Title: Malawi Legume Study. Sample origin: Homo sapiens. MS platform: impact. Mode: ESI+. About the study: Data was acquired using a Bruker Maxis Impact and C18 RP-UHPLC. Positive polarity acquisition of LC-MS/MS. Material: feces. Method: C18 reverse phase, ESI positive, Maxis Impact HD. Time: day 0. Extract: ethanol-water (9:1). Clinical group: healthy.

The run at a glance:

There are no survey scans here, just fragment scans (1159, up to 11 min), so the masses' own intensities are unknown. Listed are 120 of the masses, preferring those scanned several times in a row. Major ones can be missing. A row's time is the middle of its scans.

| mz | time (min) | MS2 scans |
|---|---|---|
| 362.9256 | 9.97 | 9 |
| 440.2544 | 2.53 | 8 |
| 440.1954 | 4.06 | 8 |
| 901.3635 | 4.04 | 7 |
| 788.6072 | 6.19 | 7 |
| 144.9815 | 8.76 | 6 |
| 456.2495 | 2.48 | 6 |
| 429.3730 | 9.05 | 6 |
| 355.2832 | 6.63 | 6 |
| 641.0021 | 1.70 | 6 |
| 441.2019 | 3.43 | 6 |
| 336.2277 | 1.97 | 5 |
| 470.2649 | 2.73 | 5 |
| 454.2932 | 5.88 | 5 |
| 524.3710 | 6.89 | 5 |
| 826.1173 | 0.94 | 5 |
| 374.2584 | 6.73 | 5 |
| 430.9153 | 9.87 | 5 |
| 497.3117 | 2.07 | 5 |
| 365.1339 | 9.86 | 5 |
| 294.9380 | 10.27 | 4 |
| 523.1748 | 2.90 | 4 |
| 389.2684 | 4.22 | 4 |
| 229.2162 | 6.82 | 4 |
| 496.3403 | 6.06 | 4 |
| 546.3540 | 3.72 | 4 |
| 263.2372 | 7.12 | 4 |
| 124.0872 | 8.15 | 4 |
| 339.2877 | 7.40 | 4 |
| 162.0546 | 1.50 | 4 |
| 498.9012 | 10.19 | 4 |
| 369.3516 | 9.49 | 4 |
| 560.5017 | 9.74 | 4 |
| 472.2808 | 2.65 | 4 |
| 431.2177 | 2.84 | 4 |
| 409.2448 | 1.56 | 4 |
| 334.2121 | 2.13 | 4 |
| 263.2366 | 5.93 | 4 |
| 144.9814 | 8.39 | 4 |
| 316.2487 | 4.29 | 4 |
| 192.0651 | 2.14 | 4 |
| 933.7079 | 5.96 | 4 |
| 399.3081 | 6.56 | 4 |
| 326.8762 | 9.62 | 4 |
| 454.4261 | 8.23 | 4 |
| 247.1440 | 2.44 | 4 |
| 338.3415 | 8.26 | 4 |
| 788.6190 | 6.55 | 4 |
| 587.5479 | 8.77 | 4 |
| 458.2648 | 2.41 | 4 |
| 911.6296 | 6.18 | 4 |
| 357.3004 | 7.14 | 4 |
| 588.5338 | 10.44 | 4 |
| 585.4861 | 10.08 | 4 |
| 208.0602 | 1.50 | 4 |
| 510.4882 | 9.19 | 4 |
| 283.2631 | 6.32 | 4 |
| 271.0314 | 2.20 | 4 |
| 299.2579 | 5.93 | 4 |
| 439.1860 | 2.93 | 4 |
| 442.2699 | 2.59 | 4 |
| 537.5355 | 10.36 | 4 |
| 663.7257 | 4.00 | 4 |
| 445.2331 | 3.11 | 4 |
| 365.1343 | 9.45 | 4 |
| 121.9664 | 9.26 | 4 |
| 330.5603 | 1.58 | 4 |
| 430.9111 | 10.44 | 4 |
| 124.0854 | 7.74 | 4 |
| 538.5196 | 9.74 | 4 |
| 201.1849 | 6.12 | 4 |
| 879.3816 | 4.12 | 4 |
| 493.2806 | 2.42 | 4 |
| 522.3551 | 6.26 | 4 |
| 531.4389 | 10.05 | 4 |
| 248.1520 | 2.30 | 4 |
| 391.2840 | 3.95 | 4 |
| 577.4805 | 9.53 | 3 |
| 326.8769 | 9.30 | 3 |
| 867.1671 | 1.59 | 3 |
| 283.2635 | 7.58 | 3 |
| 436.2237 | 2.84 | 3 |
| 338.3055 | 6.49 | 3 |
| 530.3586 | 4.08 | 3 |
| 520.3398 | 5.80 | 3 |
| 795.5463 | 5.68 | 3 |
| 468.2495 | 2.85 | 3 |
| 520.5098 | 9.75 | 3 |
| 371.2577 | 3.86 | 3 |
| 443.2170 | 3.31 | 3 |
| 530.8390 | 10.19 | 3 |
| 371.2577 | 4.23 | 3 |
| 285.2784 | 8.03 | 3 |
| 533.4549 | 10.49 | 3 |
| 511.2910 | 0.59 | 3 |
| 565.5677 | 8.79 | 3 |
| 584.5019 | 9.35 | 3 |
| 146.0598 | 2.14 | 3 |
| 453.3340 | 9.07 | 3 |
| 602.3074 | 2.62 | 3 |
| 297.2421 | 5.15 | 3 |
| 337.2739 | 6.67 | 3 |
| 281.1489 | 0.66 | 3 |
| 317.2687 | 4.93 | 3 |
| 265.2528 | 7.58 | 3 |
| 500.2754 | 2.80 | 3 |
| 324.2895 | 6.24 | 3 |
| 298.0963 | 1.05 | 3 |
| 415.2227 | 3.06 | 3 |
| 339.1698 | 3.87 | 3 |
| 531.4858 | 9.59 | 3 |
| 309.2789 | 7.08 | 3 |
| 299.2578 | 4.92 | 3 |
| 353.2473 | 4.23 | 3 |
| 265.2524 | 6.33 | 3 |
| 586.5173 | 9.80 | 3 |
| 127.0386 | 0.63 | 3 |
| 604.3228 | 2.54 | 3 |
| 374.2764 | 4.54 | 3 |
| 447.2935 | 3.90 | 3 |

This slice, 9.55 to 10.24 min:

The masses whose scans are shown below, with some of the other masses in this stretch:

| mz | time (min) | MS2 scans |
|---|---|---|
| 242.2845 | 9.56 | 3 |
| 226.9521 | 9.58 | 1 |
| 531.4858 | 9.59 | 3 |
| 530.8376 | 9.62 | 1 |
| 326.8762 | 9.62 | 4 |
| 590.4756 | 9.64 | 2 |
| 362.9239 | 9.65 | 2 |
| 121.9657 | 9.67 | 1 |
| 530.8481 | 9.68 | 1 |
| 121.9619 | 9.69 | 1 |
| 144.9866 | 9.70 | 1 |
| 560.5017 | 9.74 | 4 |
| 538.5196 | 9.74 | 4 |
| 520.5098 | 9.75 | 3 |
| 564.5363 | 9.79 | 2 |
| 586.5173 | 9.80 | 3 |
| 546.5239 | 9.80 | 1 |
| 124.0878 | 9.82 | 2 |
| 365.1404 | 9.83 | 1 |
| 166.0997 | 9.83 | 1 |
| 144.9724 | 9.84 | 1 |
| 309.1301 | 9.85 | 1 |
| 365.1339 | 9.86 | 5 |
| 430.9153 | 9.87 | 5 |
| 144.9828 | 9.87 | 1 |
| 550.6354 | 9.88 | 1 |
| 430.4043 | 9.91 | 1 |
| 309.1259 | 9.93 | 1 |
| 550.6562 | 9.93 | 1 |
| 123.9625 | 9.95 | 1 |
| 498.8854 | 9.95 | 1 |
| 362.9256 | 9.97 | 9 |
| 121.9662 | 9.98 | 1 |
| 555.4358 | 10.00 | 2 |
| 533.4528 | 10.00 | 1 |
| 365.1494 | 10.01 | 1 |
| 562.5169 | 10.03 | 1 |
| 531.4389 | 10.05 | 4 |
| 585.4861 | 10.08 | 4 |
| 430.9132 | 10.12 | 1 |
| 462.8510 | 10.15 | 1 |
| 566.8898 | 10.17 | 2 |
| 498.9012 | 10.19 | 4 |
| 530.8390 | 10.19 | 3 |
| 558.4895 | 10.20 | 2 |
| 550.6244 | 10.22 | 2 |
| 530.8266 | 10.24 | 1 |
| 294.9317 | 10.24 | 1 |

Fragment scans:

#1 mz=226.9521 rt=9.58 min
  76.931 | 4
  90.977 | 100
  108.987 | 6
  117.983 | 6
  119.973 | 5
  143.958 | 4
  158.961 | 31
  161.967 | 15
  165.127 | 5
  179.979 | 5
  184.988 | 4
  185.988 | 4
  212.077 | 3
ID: Reads as salt cluster ion. Confidence 0.80.

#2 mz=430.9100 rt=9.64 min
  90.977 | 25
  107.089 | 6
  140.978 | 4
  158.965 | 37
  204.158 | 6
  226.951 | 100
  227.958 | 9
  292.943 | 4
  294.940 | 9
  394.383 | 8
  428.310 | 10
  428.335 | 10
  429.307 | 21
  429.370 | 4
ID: Reads as salt cluster ion. Confidence 0.80.

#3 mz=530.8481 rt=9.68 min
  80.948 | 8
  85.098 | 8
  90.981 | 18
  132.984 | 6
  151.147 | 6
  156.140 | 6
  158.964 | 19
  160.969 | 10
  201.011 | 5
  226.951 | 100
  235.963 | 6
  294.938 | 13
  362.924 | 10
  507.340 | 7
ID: Reads as inorganic or metal-containing ion. Confidence 0.65.

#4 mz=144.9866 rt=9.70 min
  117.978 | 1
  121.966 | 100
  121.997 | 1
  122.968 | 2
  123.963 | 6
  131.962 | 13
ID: Reads as inorganic or metal-containing ion. Confidence 0.80.

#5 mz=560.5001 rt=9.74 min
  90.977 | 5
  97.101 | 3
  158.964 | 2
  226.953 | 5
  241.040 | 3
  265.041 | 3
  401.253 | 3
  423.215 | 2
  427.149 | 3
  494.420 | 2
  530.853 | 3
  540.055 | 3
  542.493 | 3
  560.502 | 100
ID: Ion formula probably C36H66NO3+. This scan alone may not settle the call.

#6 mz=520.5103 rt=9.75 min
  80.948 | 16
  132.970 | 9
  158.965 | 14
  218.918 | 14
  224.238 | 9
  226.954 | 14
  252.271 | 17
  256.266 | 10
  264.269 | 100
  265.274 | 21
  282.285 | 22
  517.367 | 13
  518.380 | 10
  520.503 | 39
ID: Ion formula probably C34H66NO2+.

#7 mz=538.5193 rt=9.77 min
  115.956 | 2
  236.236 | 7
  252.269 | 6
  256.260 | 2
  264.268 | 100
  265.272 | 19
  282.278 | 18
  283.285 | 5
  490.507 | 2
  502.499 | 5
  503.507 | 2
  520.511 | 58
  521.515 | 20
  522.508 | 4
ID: Assigned ions: 520.511 C34H66NO2+, 282.278 C18H36NO+, 264.268 C18H34N+, 252.269 C17H34N+. ceramide; Cer 18:1;O2/16:0; C34H67NO3; [M+H]+.

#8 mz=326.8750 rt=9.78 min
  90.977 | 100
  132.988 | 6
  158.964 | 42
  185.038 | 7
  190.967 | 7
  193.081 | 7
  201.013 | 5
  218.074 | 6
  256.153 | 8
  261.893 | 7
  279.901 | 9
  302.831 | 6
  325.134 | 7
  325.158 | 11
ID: Likely salt cluster ion: C2H4O4Cl2F3Na3K+. This scan alone may not settle the call. Confidence 0.93.

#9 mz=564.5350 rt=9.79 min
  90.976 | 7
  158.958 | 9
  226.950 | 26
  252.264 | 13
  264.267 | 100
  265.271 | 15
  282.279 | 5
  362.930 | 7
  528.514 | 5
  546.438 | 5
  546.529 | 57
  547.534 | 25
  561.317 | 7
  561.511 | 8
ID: Fragments: 528.514 C36H66NO+, 282.279 C18H36NO+. Cer 18:1;O2/18:1, C36H69NO3, [M+H]+; ceramide by its class-specific fragments. Double-bond positions are not determined.

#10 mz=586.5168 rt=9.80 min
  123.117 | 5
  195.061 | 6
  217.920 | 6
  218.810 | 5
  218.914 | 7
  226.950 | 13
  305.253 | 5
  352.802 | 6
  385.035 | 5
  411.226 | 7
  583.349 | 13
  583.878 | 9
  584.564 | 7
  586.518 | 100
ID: Elutes with scan 9, and together they fit one molecule, C36H69NO3, as [M+H]+ there and [M+Na]+ here. The ion is then C36H69NNaO3+.

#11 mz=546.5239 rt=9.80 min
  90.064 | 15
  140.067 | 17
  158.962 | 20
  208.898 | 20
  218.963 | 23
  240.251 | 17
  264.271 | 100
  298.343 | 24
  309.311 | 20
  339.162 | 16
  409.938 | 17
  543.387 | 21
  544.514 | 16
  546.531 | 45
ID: Ion formula probably C36H68NO2+. Much of the strong signal is not assigned to this ion.

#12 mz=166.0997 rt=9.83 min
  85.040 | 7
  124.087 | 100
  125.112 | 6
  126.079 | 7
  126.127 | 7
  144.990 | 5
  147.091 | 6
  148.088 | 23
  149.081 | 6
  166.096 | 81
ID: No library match. No confident formula.

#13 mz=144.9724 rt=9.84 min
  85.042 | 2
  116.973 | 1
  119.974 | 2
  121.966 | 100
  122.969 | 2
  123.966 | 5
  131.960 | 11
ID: Reads as inorganic or metal-containing ion. Confidence 0.80.

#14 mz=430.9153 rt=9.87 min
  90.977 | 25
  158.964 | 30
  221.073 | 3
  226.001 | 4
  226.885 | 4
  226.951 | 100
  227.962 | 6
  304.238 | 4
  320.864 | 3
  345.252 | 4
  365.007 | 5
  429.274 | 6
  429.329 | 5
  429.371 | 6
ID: Reads as salt cluster ion. Confidence 0.80.

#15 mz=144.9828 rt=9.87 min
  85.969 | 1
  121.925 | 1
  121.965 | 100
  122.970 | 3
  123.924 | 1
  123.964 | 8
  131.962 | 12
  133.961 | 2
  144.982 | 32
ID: Reads as inorganic or metal-containing ion. Confidence 0.80.

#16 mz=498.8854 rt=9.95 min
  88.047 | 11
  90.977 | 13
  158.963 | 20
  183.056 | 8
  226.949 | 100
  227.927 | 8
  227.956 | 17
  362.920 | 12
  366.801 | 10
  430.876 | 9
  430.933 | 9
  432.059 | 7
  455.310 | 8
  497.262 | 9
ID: Reads as inorganic or metal-containing ion. Confidence 0.65.

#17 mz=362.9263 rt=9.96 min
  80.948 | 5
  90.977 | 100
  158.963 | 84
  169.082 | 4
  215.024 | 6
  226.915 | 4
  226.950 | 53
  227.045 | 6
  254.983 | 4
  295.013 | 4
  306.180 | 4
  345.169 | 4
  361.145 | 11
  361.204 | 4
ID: Reads as salt cluster ion. Confidence 0.80.

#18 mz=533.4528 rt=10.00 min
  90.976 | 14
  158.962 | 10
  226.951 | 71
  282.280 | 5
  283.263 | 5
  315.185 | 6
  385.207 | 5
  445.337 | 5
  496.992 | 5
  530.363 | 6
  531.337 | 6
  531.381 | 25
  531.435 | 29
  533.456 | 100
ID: Ion formula C32H62NaO4+; adduct and structure open. This ion alone may not settle the call.

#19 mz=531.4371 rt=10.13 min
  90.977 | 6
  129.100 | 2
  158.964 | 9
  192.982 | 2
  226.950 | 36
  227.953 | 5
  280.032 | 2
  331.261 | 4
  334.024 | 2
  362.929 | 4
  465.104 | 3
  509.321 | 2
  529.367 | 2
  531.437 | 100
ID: Ion formula probably C32H60NaO4+. This ion alone may not settle the call.

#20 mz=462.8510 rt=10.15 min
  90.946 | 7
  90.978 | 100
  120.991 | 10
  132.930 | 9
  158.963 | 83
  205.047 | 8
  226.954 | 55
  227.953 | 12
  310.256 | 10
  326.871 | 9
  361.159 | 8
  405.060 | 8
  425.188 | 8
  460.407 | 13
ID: Reads as inorganic or metal-containing ion. This scan alone may not settle the call. Confidence 0.65.

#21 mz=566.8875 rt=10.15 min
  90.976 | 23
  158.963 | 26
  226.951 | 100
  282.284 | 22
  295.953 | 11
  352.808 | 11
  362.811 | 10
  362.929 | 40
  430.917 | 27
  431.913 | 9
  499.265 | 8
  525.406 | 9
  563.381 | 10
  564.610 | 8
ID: Reads as salt cluster ion. This scan alone may not settle the call. Confidence 0.78.

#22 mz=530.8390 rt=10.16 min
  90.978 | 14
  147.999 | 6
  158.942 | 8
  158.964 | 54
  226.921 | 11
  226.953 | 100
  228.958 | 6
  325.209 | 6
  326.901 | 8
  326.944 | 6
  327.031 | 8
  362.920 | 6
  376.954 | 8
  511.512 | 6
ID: Reads as inorganic or metal-containing ion. This scan alone may not settle the call. Confidence 0.66.

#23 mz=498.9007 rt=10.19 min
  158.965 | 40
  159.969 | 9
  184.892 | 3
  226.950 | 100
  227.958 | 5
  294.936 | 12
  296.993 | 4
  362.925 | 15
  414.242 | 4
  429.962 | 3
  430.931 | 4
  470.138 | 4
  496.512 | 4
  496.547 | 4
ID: Reads as salt cluster ion. Confidence 0.80.

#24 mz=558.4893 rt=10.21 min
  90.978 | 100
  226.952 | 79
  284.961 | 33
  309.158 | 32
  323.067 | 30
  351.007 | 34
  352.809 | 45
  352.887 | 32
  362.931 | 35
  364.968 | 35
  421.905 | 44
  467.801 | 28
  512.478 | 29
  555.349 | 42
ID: Ion formula probably C36H64NO3+. This scan alone may not settle the call. Much of the strong signal is not assigned to this ion.

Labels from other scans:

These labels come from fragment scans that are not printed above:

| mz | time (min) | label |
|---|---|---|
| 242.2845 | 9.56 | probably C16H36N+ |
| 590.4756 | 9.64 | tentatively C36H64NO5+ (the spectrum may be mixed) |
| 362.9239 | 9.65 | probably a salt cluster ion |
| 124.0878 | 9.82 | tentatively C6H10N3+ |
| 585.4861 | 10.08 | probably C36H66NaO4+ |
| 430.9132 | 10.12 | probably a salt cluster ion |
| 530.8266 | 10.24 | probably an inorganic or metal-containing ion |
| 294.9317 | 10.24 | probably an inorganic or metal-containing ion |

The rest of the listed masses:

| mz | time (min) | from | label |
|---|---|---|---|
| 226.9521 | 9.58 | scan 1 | probably a salt cluster ion |
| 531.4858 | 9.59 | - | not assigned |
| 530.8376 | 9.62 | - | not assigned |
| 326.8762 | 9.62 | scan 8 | probably a salt cluster ion |
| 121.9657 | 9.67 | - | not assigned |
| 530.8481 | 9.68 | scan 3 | probably an inorganic or metal-containing ion |
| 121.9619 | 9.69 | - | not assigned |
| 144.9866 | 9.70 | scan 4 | probably an inorganic or metal-containing ion |
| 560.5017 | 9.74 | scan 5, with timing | tentatively C36H66NO3+, though it may just be [M+Na]+ of the molecule that gives 538.5196 (Cer 18:1;O2/16:0) |
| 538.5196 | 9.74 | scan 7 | Cer 18:1;O2/16:0, C34H67NO3 [M+H]+ |
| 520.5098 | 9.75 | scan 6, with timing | probably [M+H-H2O]+ of the molecule that gives 538.5196 (Cer 18:1;O2/16:0) |
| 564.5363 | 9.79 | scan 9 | Cer 18:1;O2/18:1, C36H69NO3 [M+H]+ |
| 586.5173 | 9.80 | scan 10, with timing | probably [M+Na]+ of the molecule that gives 564.5363 (Cer 18:1;O2/18:1) |
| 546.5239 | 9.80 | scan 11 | tentatively C36H68NO2+ (the spectrum may be mixed) |
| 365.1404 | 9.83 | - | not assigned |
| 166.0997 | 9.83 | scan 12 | not assigned |
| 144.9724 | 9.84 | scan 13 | probably an inorganic or metal-containing ion |
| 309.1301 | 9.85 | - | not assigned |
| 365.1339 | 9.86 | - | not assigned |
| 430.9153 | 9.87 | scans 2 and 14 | probably a salt cluster ion |
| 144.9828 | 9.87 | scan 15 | probably an inorganic or metal-containing ion |
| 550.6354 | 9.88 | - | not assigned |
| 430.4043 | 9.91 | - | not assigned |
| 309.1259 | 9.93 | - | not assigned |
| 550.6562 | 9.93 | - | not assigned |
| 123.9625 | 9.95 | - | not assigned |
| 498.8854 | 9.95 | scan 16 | probably an inorganic or metal-containing ion |
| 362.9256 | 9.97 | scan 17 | probably a salt cluster ion |
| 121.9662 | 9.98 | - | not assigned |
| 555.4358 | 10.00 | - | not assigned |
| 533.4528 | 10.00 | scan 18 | probably C32H62NaO4+ |
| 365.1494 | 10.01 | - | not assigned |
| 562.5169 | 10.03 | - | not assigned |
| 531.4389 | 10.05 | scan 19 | tentatively C32H60NaO4+ |
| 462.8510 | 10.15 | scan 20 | probably an inorganic or metal-containing ion |
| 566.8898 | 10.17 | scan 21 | probably a salt cluster ion |
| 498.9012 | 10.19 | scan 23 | probably a salt cluster ion |
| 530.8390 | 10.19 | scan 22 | probably an inorganic or metal-containing ion |
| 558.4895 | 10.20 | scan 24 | tentatively C36H64NO3+ (the spectrum may be mixed) |
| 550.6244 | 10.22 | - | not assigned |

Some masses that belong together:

- At 9.74 min, 2 masses probably come from one molecule, Cer 18:1;O2/16:0 (C34H67NO3): 538.5196 [M+H]+ and 520.5098 [M+H-H2O]+.
- At 9.79 min, 2 masses probably come from one molecule, Cer 18:1;O2/18:1 (C36H69NO3): 564.5363 [M+H]+ and 586.5173 [M+Na]+.